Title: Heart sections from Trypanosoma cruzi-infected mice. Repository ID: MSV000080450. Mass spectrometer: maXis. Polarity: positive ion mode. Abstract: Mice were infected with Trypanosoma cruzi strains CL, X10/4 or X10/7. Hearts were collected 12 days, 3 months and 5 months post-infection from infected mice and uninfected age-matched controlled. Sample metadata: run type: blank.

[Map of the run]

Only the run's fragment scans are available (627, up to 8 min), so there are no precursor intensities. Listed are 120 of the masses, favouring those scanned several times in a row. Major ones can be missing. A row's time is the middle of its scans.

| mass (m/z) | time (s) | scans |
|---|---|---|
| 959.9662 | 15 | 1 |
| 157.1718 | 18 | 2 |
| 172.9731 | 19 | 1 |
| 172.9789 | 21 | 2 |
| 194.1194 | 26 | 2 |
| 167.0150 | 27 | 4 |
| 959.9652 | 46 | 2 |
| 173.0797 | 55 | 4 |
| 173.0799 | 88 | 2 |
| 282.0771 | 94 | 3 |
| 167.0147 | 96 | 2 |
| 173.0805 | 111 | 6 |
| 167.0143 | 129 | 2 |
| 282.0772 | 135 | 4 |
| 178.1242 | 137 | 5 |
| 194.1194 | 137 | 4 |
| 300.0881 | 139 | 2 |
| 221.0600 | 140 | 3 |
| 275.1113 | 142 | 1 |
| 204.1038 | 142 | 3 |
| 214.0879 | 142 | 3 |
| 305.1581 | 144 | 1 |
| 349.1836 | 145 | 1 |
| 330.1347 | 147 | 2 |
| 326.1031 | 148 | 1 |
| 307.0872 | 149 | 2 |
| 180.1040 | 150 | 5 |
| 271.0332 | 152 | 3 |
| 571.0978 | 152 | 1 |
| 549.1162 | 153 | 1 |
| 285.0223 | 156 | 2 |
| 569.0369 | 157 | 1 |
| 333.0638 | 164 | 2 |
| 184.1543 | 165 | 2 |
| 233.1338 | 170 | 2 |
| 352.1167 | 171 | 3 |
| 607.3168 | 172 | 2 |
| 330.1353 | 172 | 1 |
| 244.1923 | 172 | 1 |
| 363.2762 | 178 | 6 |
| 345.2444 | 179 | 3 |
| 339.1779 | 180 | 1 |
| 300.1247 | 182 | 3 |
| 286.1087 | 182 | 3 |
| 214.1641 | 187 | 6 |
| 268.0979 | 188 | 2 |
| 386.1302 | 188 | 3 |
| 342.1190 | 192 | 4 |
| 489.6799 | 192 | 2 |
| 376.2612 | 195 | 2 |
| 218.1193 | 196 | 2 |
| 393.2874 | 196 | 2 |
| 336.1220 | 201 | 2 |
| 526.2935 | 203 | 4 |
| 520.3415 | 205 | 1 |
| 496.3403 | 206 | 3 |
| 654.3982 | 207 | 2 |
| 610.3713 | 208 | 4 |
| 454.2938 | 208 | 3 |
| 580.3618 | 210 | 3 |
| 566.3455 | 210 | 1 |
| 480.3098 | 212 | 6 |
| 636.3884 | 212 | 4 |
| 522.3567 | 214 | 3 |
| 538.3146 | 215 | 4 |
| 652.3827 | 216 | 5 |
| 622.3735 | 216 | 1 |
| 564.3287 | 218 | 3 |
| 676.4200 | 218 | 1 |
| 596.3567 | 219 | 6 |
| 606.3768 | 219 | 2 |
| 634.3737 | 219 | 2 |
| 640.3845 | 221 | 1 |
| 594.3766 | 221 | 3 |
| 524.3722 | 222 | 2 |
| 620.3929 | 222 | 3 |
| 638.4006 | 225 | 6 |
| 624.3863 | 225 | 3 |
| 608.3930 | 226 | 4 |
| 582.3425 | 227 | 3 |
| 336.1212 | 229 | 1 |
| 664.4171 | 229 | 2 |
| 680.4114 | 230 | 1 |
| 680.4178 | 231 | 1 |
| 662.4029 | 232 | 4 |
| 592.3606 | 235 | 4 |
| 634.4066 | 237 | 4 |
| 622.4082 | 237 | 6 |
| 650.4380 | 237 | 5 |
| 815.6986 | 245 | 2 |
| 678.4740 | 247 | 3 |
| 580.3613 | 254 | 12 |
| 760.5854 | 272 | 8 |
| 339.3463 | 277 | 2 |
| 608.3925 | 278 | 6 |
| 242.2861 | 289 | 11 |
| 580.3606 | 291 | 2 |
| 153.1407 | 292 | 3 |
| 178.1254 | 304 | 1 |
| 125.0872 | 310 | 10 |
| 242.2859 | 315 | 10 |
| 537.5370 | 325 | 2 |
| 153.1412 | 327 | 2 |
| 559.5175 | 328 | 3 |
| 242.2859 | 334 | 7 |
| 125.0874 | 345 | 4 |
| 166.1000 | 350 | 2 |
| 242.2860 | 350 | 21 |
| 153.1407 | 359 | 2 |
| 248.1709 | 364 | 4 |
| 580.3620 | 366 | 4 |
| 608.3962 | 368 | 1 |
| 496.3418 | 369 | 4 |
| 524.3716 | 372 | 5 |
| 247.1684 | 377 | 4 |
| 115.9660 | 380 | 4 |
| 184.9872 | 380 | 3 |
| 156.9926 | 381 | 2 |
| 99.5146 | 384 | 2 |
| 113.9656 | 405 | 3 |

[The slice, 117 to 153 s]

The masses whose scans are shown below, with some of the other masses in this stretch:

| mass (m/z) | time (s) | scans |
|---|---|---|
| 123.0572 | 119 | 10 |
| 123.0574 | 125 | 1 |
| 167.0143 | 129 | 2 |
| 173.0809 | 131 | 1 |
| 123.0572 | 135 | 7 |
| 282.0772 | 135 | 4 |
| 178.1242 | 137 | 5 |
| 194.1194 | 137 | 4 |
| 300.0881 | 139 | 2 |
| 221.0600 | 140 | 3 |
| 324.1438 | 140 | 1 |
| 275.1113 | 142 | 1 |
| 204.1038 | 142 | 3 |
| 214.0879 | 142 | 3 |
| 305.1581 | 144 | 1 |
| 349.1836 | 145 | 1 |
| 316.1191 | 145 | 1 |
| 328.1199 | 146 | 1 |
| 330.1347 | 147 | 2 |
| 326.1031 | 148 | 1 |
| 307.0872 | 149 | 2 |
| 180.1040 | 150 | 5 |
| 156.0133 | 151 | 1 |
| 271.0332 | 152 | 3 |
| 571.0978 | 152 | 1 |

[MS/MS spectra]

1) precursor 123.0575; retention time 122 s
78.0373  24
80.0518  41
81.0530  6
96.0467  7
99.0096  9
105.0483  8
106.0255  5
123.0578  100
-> Losses from the precursor: HCN to 96.0467, HNCO to 80.0518.

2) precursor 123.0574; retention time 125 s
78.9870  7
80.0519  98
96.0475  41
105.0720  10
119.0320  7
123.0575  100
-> Losses from the precursor: HCN to 96.0475, HNCO to 80.0519.

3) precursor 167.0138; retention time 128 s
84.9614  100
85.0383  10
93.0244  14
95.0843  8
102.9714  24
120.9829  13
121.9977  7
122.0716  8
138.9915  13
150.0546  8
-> Reads as inorganic or metal-containing ion. Estimated probability 0.80.

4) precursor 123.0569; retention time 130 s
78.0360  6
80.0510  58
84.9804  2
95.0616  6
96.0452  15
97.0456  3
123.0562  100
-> Losses from the precursor: HCN to 96.0452, CO to 95.0616, HNCO to 80.0510. Low-mass fragments fit 95.0616 C5H7N2+, 80.0510 C5H6N+.

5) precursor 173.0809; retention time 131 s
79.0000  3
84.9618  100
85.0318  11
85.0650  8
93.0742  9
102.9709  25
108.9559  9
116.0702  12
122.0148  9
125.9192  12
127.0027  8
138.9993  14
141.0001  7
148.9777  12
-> Ion formula probably C8H13O4+. This scan alone may not settle the call. Much of the strong signal is not assigned to this ion.

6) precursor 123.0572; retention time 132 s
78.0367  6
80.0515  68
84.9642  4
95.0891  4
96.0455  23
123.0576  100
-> Losses from the precursor: HCN to 96.0455, HNCO to 80.0515.

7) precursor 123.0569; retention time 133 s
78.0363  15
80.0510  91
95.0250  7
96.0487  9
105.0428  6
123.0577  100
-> Losses from the precursor: HNCO to 80.0510, CH3NO to 78.0363. Low-mass fragments fit 80.0510 C5H6N+.

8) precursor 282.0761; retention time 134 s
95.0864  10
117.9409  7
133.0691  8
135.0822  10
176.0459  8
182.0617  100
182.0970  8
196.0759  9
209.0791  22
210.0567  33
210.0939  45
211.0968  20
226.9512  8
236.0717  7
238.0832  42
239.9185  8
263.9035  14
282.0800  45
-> Ion formula probably C16H12NO4+. This scan alone may not settle the call.

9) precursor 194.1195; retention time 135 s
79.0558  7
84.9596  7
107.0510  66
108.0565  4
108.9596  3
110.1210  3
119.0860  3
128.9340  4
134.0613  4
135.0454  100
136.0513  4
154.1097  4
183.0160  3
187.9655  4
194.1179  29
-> Composition C11H16NO2+; not identified further. This scan alone may not settle the call. Estimated probability 0.96.
Assigned peaks:
194.1179 = precursor
135.0454 = C8H7O2+ (loss of C3H9N)
134.0613 = C8H8NO+ (loss of C3H8O)
79.0558 = C6H7+ (loss of C5H9NO2)

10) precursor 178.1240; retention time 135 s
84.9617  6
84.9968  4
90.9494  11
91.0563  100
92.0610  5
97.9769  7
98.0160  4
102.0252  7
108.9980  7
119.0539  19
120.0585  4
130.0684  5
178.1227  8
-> Composition C11H16NO+; not identified further. This scan alone may not settle the call. Much of the strong signal is not assigned to this ion.

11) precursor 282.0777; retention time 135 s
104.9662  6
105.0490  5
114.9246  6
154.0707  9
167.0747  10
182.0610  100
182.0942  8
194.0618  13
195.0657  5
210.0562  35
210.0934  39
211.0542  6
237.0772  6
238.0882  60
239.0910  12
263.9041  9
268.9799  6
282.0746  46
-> Ion formula probably C16H12NO4+. Estimated probability 0.66.
Assigned peaks:
282.0746 = precursor
238.0882 = C15H12NO2+ (loss of CO2)
210.0934 = C14H12NO+ (loss of C2O3)
210.0562 = C13H8NO2+ (loss of C3H4O2)
194.0618 = C13H8NO+ (loss of C3H4O3)
182.0610 = C12H8NO+ (loss of C4H4O3)

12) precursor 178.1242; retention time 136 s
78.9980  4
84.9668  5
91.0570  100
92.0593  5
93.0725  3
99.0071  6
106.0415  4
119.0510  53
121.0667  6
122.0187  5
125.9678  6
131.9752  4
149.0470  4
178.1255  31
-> Composition C11H16NO+; not identified further. This scan alone may not settle the call. Much of the strong signal is not assigned to this ion.

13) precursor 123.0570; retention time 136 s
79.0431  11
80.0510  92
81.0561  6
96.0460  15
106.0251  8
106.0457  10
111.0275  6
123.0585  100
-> Losses from the precursor: HCN to 96.0460, HNCO to 80.0510. Low-mass fragments fit 96.0460 C5H6NO+, 80.0510 C5H6N+.

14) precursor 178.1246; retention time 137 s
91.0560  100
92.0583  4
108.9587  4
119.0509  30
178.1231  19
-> Composition C11H16NO+; not identified further. This scan alone may not settle the call. Estimated probability 0.91.
Structure candidates for C11H16NO [M]+, most likely first:
(2-formylphenyl)methyl-trimethylazanium, C[N+](C)(C)Cc1ccccc1C=O 31%
(4-formylphenyl)methyl-trimethylazanium, C[N+](C)(C)Cc1ccc(C=O)cc1 20%
trimethyl-(2-oxo-1-phenylethyl)azanium, C[N+](C)(C)C(C=O)c1ccccc1 4%
trimethyl(phenacyl)azanium, C[N+](C)(C)CC(=O)c1ccccc1 4%
something else 41%
Assigned peaks:
178.1231 = precursor
119.0509 = C8H7O+ (loss of C3H9N)
91.0560 = C7H7+ (loss of C4H9NO)

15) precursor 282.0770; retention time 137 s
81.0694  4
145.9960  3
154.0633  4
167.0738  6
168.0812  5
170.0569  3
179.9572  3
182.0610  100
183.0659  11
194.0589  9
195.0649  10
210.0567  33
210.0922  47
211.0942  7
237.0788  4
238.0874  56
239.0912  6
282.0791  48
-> Ion formula probably C16H12NO4+. Estimated probability 0.66.
Assigned peaks:
282.0791 = precursor
238.0874 = C15H12NO2+ (loss of CO2)
210.0922 = C14H12NO+ (loss of C2O3)
210.0567 = C13H8NO2+ (loss of C3H4O2)
194.0589 = C13H8NO+ (loss of C3H4O3)
182.0610 = C12H8NO+ (loss of C4H4O3)
168.0812 = C12H10N+ (loss of C4H2O4)

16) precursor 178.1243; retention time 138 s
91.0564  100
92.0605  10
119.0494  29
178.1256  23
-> Ion formula probably C11H16NO+. This scan alone may not settle the call. Much of the strong signal is not assigned to this ion.

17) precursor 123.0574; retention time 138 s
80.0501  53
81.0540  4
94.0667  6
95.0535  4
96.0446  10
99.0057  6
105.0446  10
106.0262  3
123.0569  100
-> Low-mass fragments fit 80.0501 C5H6N+.

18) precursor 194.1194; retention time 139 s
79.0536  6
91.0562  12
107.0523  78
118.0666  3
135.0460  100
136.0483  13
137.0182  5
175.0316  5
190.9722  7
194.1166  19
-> Ion formula probably C11H16NO2+. This scan alone may not settle the call. Much of the strong signal is not assigned to this ion.

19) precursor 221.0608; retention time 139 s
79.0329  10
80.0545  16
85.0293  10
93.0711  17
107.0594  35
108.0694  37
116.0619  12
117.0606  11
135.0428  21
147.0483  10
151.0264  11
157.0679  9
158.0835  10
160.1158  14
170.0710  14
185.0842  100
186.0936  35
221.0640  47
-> Losses from the precursor: HCl to 185.0842. Low-mass fragments fit 93.0711 C7H9+, 85.0293 C4H5O2+.

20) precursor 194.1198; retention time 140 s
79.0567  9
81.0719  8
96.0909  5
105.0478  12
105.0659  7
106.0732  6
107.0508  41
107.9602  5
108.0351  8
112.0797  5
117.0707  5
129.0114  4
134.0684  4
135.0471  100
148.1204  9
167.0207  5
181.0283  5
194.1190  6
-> Composition C11H16NO2+; not identified further. This scan alone may not settle the call. Much of the strong signal is not assigned to this ion.

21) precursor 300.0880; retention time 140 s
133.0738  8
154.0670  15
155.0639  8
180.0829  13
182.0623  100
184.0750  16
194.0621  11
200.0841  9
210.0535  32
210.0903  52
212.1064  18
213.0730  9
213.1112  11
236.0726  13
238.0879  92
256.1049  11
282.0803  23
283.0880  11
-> C16H14NO5+; most likely C16H13NO5 as [M+H]+. No structure assigned. This scan alone may not settle the call. Estimated probability 0.75.
Assigned peaks:
238.0879 = C15H12NO2+ (loss of CH2O3)
236.0726 = C15H10NO2+ (loss of CH2O2 + H2O)
212.1064 = C14H14NO+ (loss of C2O4)
210.0903 = C14H12NO+ (loss of C2H2O4)
210.0535 = C13H8NO2+ (loss of C3H6O3)
194.0621 = C13H8NO+ (loss of C3H6O4)
184.0750 = C12H10NO+ (loss of C4H4O4)

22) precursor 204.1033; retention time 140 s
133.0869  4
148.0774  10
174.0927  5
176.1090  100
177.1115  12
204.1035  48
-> Ion formula probably C9H18NO2S+. This scan alone may not settle the call. Estimated probability 0.65.
Structure candidates for C9H17NO2S [M+H]+, most likely first:
2-pentyl-1,3-thiazolidine-4-carboxylic acid, CCCCCC1NC(C(=O)O)CS1 15%
2-pentan-2-yl-1,3-thiazolidine-4-carboxylic acid, CCCC(C)C1NC(C(=O)O)CS1 6%
something else 79%
Assigned peaks:
204.1035 = precursor
176.1090 = C8H18NOS+ (loss of CO)

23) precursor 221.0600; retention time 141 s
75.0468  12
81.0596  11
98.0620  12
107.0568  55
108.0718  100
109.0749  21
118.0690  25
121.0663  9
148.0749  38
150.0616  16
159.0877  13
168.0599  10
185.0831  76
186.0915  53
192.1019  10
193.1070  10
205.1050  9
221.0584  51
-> Losses from the precursor: HCl to 185.0831.

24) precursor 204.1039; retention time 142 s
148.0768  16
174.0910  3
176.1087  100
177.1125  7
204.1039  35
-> Ion formula probably C12H14NO2+. Estimated probability 0.50.
Structure candidates for C12H13NO2 [M+H]+, most likely first:
1-ethyl-5-hydroxy-2-methylindole-3-carbaldehyde, CCn1c(C)c(C=O)c2cc(O)ccc21 30%
something else 70%
Assigned peaks:
204.1039 = precursor
176.1087 = C11H14NO+ (loss of CO)
148.0768 = C9H10NO+ (loss of C3H4O)

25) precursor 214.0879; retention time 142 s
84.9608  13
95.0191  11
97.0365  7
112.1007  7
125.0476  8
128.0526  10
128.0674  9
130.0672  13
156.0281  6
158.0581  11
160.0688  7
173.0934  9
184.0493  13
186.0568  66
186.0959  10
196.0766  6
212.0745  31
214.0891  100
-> Losses from the precursor: C2H4 to 186.0568. Tentative formulas, best first: C10H16NO2S+, score 0.10.

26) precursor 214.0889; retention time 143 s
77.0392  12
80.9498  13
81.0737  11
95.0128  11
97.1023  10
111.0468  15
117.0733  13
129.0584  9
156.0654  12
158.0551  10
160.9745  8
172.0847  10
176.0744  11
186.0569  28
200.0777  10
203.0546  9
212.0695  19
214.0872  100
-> Losses from the precursor: C2H4 to 186.0569. Low-mass fragments fit 97.1023 C7H13+, 77.0392 C6H5+.

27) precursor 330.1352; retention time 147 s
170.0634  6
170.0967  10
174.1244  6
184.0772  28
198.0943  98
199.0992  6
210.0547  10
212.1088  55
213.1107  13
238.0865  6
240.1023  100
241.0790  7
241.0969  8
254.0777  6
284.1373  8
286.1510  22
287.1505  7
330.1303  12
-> Ion formula probably C18H20NO5+. Estimated probability 0.53.
Assigned peaks:
330.1303 = precursor
240.1023 = C15H14NO2+ (loss of C3H6O3)
238.0865 = C15H12NO2+ (loss of C3H8O3)
212.1088 = C14H14NO+ (loss of C4H6O4)
210.0547 = C13H8NO2+ (loss of C5H12O3)
184.0772 = C12H10NO+ (loss of C6H10O4)
170.0967 = C12H12N+ (loss of C6H8O5)

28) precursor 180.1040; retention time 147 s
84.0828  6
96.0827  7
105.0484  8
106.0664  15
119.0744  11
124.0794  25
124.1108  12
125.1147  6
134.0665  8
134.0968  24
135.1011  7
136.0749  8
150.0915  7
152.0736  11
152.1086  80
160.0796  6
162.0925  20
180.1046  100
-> Losses from the precursor: H2O to 162.0925, CO to 152.1086, C2H4 to 152.0736. Low-mass fragments fit 152.1086 C9H14NO+, 134.0968 C9H12N+.

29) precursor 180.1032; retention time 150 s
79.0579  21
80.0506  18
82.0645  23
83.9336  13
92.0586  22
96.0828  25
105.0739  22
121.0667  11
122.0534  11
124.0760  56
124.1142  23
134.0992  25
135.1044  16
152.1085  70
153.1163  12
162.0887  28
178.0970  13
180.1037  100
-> C10H14NO2+; most likely C10H13NO2 as [M+H]+. No structure assigned.

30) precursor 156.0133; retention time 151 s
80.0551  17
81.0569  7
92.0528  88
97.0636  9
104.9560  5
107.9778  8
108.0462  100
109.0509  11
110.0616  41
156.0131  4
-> Composition C3H10NO2S2+; not identified further. May be an in-source fragment. Estimated probability 0.92.
Assigned peaks:
156.0131 = precursor
108.0462 = C3H10NOS+ (loss of OS)
92.0528 = C3H10NS+ (loss of O2S)

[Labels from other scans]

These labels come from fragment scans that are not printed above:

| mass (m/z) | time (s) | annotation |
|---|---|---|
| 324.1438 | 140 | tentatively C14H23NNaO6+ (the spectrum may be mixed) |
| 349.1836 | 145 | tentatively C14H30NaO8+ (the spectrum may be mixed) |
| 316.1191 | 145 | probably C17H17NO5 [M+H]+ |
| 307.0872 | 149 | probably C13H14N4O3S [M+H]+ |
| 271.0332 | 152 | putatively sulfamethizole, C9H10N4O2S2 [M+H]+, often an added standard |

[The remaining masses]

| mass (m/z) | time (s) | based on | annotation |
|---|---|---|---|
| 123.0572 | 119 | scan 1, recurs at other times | unknown (perhaps background, or a peak's tail) |
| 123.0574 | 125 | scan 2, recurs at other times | unknown (perhaps background, or a peak's tail) |
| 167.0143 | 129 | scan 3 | probably an inorganic or metal-containing ion |
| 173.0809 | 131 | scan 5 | tentatively C8H13O4+ (the spectrum may be mixed) |
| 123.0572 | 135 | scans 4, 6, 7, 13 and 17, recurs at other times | unknown (perhaps background, or a peak's tail) |
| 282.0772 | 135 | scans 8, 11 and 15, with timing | probably [M+H-H2O]+ of the molecule that gives 300.0881 (C16H13NO5) |
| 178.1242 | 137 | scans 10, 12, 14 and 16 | probably C11H16NO+ (the spectrum may be mixed) |
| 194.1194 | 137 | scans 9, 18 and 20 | probably C11H16NO2+ |
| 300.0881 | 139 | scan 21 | probably C16H13NO5 [M+H]+ |
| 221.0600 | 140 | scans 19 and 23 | unknown |
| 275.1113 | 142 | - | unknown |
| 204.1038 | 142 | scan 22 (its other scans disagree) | tentatively C9H18NO2S+ |
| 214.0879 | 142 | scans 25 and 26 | unknown |
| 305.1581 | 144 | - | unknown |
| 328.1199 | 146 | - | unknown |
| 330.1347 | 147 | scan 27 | tentatively C18H20NO5+ |
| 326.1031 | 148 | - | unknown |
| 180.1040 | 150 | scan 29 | probably C10H13NO2 [M+H]+ |
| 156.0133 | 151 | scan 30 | probably C3H10NO2S2+ |
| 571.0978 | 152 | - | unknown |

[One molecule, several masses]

- At 139 s, 2 masses probably come from one molecule, C16H13NO5: 300.0881 [M+H]+ and 282.0772 [M+H-H2O]+.